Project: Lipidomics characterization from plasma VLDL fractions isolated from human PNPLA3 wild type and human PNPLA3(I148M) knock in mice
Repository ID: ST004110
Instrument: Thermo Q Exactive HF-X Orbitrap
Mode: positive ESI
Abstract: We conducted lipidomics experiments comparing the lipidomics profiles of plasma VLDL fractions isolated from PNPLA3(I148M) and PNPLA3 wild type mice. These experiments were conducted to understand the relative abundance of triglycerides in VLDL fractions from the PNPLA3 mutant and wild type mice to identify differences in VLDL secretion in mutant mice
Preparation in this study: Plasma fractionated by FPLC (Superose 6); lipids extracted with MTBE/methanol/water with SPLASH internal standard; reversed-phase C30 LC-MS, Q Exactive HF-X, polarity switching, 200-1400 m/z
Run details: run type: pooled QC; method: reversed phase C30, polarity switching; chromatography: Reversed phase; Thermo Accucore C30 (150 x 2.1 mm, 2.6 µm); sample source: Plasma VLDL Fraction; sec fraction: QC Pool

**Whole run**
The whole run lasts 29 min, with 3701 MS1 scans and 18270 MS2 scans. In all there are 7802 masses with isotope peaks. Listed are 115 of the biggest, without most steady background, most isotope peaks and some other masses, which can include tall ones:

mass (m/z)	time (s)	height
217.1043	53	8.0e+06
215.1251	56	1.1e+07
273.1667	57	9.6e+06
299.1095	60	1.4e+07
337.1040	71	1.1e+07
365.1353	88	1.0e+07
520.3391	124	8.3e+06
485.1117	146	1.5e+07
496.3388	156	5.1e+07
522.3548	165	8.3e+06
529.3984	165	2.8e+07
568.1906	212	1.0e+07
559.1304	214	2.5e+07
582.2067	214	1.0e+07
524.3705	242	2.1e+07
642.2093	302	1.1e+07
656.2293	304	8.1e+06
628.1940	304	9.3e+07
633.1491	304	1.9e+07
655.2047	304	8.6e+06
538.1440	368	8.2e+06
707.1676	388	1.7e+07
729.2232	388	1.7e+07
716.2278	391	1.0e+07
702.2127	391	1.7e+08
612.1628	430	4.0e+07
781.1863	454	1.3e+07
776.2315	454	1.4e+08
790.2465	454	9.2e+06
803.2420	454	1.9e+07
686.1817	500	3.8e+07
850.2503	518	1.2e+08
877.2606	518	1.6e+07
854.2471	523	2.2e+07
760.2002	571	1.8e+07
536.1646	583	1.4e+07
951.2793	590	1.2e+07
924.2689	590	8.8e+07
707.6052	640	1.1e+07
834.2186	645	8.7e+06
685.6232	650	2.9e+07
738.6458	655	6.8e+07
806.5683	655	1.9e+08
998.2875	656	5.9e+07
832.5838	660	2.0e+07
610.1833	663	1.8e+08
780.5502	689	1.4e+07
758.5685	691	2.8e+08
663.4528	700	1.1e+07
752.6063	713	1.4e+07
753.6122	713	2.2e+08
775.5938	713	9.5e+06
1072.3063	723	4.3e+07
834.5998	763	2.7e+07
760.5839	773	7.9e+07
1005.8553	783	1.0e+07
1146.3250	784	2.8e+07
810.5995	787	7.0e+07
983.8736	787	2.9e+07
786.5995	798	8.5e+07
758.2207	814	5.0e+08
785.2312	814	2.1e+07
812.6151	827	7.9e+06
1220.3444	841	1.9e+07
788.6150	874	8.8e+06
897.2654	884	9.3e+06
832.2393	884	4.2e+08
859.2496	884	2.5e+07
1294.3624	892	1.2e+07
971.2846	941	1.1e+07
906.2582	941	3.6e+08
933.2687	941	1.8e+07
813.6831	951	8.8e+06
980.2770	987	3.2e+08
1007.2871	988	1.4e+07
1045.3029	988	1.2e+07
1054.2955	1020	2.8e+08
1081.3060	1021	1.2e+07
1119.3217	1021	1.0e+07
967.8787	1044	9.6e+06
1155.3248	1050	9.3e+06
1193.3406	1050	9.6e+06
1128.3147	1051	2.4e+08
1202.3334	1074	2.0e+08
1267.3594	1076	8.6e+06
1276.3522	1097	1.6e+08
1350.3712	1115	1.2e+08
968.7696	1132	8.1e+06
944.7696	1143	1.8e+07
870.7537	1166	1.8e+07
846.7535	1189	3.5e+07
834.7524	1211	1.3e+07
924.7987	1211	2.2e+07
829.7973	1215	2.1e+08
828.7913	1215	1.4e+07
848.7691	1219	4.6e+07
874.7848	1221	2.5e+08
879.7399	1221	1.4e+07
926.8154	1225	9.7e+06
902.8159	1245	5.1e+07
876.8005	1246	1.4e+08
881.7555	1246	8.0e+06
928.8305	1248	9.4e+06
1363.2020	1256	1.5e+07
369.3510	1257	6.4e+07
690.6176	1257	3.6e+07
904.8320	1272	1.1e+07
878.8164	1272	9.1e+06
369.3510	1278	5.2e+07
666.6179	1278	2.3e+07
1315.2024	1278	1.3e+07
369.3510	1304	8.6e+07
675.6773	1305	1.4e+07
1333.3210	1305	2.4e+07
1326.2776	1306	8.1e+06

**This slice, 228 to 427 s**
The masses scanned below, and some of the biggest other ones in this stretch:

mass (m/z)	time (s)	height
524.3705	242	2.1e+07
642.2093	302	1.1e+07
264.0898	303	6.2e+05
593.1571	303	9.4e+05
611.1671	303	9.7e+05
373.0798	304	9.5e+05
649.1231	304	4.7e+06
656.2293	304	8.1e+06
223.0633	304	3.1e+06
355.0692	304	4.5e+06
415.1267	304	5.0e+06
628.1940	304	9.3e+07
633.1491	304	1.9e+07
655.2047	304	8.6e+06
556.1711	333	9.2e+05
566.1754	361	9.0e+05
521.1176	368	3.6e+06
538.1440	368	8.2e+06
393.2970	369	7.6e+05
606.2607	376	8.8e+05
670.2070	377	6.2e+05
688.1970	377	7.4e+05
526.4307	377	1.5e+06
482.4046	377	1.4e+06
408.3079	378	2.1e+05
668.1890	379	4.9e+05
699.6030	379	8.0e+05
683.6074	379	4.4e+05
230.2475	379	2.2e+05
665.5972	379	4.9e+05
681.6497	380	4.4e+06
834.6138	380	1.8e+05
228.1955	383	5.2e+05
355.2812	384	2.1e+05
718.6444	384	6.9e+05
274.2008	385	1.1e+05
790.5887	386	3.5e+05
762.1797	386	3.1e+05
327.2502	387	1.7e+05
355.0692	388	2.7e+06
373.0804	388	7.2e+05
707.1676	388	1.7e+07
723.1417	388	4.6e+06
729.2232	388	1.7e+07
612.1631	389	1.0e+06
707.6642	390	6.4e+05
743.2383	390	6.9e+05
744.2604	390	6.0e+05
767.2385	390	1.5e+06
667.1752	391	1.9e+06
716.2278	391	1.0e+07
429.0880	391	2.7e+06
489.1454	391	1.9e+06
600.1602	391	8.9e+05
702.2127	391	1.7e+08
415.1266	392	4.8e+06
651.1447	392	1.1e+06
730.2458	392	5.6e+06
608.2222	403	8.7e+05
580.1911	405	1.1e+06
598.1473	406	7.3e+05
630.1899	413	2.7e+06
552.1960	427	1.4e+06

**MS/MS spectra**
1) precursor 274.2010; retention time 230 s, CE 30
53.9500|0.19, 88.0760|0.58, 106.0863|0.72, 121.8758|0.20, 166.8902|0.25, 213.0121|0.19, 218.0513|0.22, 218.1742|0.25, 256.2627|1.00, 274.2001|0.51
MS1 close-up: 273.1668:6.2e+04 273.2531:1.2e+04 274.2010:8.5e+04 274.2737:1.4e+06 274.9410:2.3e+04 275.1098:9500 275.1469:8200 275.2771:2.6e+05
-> Tentative composition C14H28NO4+. The call may need more than this one scan. The spectrum may be mixed.

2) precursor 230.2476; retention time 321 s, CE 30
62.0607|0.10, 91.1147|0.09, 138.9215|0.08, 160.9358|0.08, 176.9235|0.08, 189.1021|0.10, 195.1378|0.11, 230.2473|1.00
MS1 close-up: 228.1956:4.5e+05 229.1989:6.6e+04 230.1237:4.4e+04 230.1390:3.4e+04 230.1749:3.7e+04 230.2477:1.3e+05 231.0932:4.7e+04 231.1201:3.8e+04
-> Tentative composition C14H32NO+.

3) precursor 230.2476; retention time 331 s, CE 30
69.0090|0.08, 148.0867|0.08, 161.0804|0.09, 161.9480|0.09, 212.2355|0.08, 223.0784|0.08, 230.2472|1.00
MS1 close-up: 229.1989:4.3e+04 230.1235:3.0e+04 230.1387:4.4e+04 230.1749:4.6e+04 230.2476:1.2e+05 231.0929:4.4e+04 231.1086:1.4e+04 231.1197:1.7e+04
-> Tentative composition C14H32NO+. A better scan would help confirm this. The spectrum may be mixed.

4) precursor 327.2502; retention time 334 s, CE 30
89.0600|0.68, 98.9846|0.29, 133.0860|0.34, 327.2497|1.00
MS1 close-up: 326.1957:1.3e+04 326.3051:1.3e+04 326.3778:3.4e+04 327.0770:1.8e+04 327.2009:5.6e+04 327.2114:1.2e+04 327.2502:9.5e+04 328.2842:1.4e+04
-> Tentative composition C17H36NaO4+. Confidence 0.57. The spectrum may be mixed.

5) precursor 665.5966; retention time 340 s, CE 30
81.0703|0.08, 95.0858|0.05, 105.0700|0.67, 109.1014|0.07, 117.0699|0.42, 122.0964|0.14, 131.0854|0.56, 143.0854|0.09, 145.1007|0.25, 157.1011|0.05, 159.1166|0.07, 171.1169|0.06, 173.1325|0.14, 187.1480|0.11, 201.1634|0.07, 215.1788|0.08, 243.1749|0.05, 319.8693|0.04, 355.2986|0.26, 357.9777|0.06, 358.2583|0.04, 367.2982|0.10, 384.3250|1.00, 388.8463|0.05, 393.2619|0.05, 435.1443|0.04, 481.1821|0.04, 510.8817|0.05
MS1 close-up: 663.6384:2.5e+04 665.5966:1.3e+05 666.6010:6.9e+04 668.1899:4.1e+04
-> Tentative composition C44H77N2O2+. Confidence 0.53.
Chance of each structure for C44H76N2O2 [M+H]+: CCCCCCCCC=CCCCCCCCC(=O)NCc1cccc(CNC(=O)CCCCCCCC=CCCCCCCCC)c1: 11%; CCCCCCCCC=CCCCCCCCC(=O)NCc1ccc(CNC(=O)CCCCCCCC=CCCCCCCCC)cc1: 5%; not listed: 84%
Assigned peaks: 243.1749 C17H23O+; 215.1788 C16H23+; 201.1634 C15H21+; 187.1480 C14H19+; 173.1325 C13H17+; 171.1169 C13H15+; 159.1166 C12H15+; 157.1011 C12H13+; 145.1007 C11H13+; 143.0854 C11H11+; 131.0854 C10H11+; 122.0964 C8H12N+; 117.0699 C9H9+; 109.1014 C8H13+; 105.0700 C8H9+; 95.0858 C7H11+; 81.0703 C6H9+

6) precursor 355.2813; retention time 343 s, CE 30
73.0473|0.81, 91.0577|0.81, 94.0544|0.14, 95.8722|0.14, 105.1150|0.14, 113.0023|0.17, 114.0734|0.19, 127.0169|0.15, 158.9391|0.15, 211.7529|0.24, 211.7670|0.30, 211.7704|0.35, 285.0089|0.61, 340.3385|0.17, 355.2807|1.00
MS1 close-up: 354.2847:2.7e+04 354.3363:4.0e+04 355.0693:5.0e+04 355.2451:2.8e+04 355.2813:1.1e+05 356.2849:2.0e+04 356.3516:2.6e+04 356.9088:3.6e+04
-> Reads as siloxane background ion. Confidence 0.95.

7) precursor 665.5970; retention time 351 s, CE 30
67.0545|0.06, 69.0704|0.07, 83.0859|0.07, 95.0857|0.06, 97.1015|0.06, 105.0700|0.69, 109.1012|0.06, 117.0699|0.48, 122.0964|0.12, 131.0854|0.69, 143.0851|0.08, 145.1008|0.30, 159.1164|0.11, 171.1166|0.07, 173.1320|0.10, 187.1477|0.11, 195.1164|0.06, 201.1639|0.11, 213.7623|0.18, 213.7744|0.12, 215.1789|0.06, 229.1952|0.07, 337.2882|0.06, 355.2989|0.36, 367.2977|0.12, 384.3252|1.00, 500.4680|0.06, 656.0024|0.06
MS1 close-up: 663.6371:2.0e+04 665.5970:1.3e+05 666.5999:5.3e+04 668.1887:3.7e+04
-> Tentative composition C44H77N2O2+. Confidence 0.53.
Chance of each structure for C44H76N2O2 [M+H]+: CCCCCCCCC=CCCCCCCCC(=O)NCc1cccc(CNC(=O)CCCCCCCC=CCCCCCCCC)c1: 11%; CCCCCCCCC=CCCCCCCCC(=O)NCc1ccc(CNC(=O)CCCCCCCC=CCCCCCCCC)cc1: 5%; not listed: 84%
Assigned peaks: 355.2989 C25H39O+; 229.1952 C17H25+; 215.1789 C16H23+; 201.1639 C15H21+; 195.1164 C15H15+; 187.1477 C14H19+; 173.1320 C13H17+; 171.1166 C13H15+; 159.1164 C12H15+; 145.1008 C11H13+; 143.0851 C11H11+; 131.0854 C10H11+; 122.0964 C8H12N+; 117.0699 C9H9+; 109.1012 C8H13+; 105.0700 C8H9+; 97.1015 C7H13+; 95.0857 C7H11+; 83.0859 C6H11+; 69.0704 C5H9+; 67.0545 C5H7+

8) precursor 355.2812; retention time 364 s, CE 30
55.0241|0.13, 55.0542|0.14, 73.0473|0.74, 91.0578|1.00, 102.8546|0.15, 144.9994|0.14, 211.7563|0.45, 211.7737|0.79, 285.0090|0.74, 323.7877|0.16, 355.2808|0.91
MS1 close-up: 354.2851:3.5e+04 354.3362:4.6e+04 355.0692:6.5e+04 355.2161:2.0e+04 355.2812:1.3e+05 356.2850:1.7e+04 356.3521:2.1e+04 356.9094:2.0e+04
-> The ion is C19H40NaO4+. This ion alone may not settle the call. Some main peaks are unassigned, so the spectrum may be mixed.

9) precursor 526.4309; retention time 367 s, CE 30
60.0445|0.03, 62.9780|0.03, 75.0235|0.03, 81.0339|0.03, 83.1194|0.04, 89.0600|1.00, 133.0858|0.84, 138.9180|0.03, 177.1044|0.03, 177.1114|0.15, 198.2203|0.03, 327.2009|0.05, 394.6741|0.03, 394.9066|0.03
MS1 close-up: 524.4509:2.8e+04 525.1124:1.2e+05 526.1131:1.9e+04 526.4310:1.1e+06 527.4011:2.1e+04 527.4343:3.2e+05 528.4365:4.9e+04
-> Ion C27H60NO8+, likely [M+NH4]+ of C27H56O8; structure open. Confidence 0.96. Likely class: Organooxygen compounds.
Chance of each structure for C27H56O8 [M+NH4]+: CCCCCCCCCCCCCOCCOCCOCCOCCOCCOCCOCCO: 19%; CCCCCCCCCCCC(C)OCCOCCOCCOCCOCCOCCOCCO (in silico): 10%; not listed: 71%
Assigned peaks: 327.2009 C14H31O8+

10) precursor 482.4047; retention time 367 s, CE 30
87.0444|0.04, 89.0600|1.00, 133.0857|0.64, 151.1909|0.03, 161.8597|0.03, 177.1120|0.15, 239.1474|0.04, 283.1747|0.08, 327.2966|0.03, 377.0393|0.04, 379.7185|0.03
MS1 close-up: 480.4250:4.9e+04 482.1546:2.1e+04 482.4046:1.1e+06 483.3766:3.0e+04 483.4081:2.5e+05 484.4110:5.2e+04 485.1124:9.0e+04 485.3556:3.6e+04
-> Ion C25H56NO7+, likely [M+NH4]+ of C25H52O7; structure open. Confidence 0.91.
Chance of each structure for C25H52O7 [M+NH4]+: CCCCCCCCCCCCCOCCOCCOCCOCCOCCOCCO: 28%; CCCCCCCCCCCC(C)OCCOCCOCCOCCOCCOCCO (in silico): 6%; not listed: 66%
Assigned peaks: 283.1747 C12H27O7+

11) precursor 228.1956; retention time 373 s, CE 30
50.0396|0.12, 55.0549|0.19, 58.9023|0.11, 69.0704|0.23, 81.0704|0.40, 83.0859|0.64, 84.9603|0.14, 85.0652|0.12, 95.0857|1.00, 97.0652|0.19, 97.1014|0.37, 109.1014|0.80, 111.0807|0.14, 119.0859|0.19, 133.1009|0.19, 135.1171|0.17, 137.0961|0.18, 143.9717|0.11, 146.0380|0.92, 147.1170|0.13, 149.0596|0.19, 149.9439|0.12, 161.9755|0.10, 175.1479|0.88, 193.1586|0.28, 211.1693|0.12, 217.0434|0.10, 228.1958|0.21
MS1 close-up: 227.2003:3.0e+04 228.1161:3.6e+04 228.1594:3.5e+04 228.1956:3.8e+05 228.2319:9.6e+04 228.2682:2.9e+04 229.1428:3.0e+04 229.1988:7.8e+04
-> The ion is C13H26NO2+. Confidence 1.00. Likely class: Fatty Acyls.
Assigned peaks: 228.1958 C13H26NO2+ (precursor); 211.1693 C13H23O2+ loss of NH3; 193.1586 C13H21O+ loss of H2O + NH3; 175.1479 C13H19+ loss of 2 H2O + NH3; 147.1170 C11H15+; 135.1171 C10H15+; 133.1009 C10H13+; 119.0859 C9H11+; 111.0807 C7H11O+; 109.1014 C8H13+; 97.1014 C7H13+; 97.0652 C6H9O+; 95.0857 C7H11+; 85.0652 C5H9O+; 83.0859 C6H11+; 81.0704 C6H9+; 69.0704 C5H9+; 55.0549 C4H7+

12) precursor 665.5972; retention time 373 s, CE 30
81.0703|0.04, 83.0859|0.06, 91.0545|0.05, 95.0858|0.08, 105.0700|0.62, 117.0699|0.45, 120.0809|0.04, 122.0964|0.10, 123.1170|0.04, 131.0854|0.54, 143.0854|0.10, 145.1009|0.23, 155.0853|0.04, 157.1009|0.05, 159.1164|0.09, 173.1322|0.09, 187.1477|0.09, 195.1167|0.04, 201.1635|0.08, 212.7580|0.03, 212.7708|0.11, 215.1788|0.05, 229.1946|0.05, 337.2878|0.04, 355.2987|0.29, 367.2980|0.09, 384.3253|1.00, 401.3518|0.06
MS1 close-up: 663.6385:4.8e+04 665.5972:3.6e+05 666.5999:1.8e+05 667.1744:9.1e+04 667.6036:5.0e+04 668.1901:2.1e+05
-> Tentative composition C44H77N2O2+. Confidence 0.53.
Chance of each structure for C44H76N2O2 [M+H]+: CCCCCCCCC=CCCCCCCCC(=O)NCc1cccc(CNC(=O)CCCCCCCC=CCCCCCCCC)c1: 11%; CCCCCCCCC=CCCCCCCCC(=O)NCc1ccc(CNC(=O)CCCCCCCC=CCCCCCCCC)cc1: 5%; not listed: 84%
Assigned peaks: 401.3518 C26H45N2O+; 229.1946 C17H25+; 215.1788 C16H23+; 201.1635 C15H21+; 187.1477 C14H19+; 173.1322 C13H17+; 159.1164 C12H15+; 157.1009 C12H13+; 155.0853 C12H11+; 145.1009 C11H13+; 143.0854 C11H11+; 131.0854 C10H11+; 122.0964 C8H12N+; 117.0699 C9H9+; 105.0700 C8H9+; 95.0858 C7H11+; 91.0545 C7H7+; 83.0859 C6H11+; 81.0703 C6H9+

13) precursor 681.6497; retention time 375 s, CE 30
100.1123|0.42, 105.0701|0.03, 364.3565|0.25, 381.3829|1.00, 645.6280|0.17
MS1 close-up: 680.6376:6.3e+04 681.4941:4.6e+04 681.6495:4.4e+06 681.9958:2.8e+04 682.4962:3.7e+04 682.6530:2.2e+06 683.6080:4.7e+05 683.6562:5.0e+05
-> The ion is C42H85N2O4+.

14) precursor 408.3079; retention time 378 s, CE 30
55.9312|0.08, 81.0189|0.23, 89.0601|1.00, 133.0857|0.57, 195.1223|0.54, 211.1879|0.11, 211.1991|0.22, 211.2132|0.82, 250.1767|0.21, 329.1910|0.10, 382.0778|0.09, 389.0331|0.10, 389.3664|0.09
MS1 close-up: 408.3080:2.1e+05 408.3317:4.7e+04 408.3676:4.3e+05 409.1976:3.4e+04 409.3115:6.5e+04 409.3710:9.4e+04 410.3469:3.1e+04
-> Fragments with one fitting formula: 133.0857 C6H13O3+, 89.0601 C4H9O2+. No formula scored well. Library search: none. The spectrum may be mixed.

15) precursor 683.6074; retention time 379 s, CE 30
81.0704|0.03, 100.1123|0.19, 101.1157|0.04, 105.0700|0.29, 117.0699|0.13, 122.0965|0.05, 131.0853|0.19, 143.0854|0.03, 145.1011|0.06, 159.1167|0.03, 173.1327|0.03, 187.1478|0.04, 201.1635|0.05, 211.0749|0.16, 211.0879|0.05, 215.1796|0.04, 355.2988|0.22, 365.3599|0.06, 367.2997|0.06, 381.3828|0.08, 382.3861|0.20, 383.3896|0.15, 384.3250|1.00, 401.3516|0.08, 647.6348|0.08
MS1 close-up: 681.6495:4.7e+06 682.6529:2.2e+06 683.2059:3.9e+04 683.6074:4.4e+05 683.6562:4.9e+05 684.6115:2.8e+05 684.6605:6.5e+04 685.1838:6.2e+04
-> Fragments with one fitting formula: 145.1011 C11H13+, 131.0853 C10H11+, 117.0699 C9H9+, 105.0700 C8H9+, 100.1123 C6H14N+. No formula scored well. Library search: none. The spectrum may be mixed.

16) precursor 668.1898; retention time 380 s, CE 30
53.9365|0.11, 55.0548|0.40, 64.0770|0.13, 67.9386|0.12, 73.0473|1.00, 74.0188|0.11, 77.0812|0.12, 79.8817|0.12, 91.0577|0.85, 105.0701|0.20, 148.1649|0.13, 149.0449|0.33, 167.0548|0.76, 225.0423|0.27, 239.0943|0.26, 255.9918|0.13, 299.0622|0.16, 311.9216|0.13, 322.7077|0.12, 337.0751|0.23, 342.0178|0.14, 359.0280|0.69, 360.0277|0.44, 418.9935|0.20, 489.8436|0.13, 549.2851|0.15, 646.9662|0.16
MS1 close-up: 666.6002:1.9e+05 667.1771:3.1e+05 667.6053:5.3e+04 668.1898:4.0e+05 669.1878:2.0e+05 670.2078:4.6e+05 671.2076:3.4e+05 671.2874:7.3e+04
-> Fragments with one fitting formula: 149.0449 C5H9O5+, 105.0701 C8H9+, 55.0548 C4H7+. No formula scored well. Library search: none.

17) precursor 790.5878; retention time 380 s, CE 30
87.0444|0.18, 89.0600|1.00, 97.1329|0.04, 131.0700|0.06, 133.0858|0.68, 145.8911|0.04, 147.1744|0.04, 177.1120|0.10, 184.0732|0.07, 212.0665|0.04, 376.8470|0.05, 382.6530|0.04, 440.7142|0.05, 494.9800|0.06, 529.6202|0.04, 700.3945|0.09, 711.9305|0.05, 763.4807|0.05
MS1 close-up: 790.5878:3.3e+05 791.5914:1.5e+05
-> Tentative composition C39H84NO14+. Confidence 0.58.
Chance of each structure for C39H80O14 [M+NH4]+: CCCCCCCCCCCCCOCCOCCOCCOCCOCCOCCOCCOCCOCCOCCOCCOCCOCCO: 31%; not listed: 69%
Assigned peaks: 177.1120 C8H17O4+; 133.0858 C6H13O3+; 131.0700 C6H11O3+; 89.0600 C4H9O2+; 87.0444 C4H7O2+

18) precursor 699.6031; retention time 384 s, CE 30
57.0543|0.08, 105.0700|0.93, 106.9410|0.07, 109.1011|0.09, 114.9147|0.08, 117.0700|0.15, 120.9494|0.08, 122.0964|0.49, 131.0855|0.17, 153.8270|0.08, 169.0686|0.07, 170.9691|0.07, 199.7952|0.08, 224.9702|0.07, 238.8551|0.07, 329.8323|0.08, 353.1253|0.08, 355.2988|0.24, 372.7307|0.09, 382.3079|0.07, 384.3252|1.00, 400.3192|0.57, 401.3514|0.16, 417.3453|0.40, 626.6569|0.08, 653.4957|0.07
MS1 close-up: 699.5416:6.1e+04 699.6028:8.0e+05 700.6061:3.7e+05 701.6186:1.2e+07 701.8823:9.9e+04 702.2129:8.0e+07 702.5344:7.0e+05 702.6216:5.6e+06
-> Tentative composition C44H79N2O4+. Confidence 0.64.
Chance of each structure for C44H78N2O4 [M+H]+: CCCCCCC(O)CC=CCCCCCCCC(=O)NCc1cccc(CNC(=O)CCCCCCCCCCC(O)CCCCCC)c1 (in silico): 15%; not listed: 85%
Assigned peaks: 355.2988 C25H39O+; 131.0855 C10H11+; 122.0964 C8H12N+; 117.0700 C9H9+; 109.1011 C8H13+; 105.0700 C8H9+

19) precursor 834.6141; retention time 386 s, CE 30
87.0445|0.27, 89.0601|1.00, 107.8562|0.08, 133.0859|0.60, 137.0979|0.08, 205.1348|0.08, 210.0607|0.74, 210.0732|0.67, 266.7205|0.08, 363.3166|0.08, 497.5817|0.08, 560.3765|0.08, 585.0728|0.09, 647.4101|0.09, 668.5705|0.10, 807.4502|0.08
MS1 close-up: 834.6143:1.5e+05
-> Fragments with one fitting formula: 133.0859 C6H13O3+, 89.0601 C4H9O2+, 87.0445 C4H7O2+. No formula scored well. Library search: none.

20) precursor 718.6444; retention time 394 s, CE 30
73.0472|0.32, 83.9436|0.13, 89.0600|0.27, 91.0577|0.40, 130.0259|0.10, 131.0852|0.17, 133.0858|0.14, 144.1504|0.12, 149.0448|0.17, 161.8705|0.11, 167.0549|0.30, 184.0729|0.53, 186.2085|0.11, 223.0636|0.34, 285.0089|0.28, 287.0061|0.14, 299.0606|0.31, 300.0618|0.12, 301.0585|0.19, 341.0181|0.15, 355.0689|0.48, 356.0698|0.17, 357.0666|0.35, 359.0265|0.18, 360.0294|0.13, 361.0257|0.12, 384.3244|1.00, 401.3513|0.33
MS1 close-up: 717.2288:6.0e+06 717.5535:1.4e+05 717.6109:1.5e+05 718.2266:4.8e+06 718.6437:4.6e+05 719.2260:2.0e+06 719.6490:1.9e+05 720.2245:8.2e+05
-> Fragments with one fitting formula: 149.0448 C5H9O5+, 133.0858 C6H13O3+, 131.0852 C10H11+, 89.0600 C4H9O2+. No formula scored well. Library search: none. The spectrum may be mixed.

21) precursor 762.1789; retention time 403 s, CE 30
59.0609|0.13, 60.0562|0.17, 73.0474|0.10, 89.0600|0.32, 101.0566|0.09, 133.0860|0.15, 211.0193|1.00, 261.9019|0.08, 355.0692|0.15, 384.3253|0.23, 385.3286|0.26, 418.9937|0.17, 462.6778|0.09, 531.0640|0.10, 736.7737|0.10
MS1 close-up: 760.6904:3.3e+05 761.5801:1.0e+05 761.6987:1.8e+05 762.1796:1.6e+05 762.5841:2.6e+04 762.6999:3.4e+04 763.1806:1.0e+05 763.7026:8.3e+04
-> Fragments with one fitting formula: 133.0860 C6H13O3+, 89.0600 C4H9O2+, 59.0609 C2H7N2+. No formula scored well. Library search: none. The spectrum may be mixed.

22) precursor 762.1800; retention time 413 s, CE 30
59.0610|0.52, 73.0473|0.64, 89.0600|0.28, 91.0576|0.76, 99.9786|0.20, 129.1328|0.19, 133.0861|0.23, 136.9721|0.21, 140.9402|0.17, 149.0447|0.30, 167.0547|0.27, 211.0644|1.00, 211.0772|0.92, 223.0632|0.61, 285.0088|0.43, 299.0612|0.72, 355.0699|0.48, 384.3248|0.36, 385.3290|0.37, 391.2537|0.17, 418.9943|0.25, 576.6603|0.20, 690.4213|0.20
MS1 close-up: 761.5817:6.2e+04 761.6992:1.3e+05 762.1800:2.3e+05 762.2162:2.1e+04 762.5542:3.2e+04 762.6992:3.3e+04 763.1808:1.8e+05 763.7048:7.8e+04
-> Fragments with one fitting formula: 149.0447 C5H9O5+, 133.0861 C6H13O3+, 89.0600 C4H9O2+. No formula scored well. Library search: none.

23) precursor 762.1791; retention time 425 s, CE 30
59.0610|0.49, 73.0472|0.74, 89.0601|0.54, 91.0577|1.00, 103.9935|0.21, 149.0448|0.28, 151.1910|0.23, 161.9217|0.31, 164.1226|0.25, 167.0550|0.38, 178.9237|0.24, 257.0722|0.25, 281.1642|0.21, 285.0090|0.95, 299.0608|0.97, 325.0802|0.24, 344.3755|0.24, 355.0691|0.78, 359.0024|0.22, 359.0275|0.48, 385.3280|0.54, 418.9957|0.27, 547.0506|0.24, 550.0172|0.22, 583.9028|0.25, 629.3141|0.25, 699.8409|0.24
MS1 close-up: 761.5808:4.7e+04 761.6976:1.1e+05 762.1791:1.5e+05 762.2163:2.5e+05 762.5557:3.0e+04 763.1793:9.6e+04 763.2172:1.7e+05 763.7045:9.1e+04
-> Fragments with one fitting formula: 149.0448 C5H9O5+, 89.0601 C4H9O2+. No formula scored well. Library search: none. The spectrum may be mixed.

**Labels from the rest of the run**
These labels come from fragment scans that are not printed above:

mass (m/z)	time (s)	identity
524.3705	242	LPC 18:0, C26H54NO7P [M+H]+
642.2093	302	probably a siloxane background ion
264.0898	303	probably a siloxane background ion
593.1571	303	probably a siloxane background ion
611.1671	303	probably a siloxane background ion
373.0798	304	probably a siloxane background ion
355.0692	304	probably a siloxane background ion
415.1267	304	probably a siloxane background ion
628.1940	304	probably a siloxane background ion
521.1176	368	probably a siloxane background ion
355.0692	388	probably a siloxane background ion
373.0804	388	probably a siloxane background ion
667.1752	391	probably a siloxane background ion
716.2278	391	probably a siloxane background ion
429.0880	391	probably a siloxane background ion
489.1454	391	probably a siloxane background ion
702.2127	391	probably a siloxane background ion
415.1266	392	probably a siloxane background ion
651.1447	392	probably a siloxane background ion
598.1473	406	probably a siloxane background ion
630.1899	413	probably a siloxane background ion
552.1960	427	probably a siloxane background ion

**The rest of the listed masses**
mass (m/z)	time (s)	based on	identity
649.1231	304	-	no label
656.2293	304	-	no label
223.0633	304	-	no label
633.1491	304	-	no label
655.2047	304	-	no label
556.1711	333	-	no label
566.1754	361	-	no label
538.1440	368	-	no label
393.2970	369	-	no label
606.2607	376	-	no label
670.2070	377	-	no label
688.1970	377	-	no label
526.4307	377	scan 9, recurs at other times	probably C27H56O8 [M+NH4]+ (perhaps background, or a peak's tail)
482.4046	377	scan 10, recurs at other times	probably C25H52O7 [M+NH4]+ (perhaps background, or a peak's tail)
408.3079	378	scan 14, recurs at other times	no label (perhaps background, or a peak's tail)
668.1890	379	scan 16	no label
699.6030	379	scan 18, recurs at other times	tentatively C44H79N2O4+ (perhaps background, or a peak's tail)
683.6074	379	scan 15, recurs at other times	no label (perhaps background, or a peak's tail)
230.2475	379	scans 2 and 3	tentatively C14H32NO+
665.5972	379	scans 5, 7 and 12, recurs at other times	tentatively C44H77N2O2+ (perhaps background, or a peak's tail)
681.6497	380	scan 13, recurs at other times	probably C42H85N2O4+ (perhaps background, or a peak's tail)
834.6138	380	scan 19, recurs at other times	no label (perhaps background, or a peak's tail)
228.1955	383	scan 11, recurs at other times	C13H26NO2+ (perhaps background, or a peak's tail)
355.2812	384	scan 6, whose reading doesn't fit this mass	no label
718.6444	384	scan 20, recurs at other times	no label (perhaps background, or a peak's tail)
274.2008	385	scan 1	tentatively C14H28NO4+ (the spectrum may be mixed)
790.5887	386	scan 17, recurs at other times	tentatively C39H84NO14+ (perhaps background, or a peak's tail)
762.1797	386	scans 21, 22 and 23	no label
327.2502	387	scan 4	tentatively C17H36NaO4+ (the spectrum may be mixed)
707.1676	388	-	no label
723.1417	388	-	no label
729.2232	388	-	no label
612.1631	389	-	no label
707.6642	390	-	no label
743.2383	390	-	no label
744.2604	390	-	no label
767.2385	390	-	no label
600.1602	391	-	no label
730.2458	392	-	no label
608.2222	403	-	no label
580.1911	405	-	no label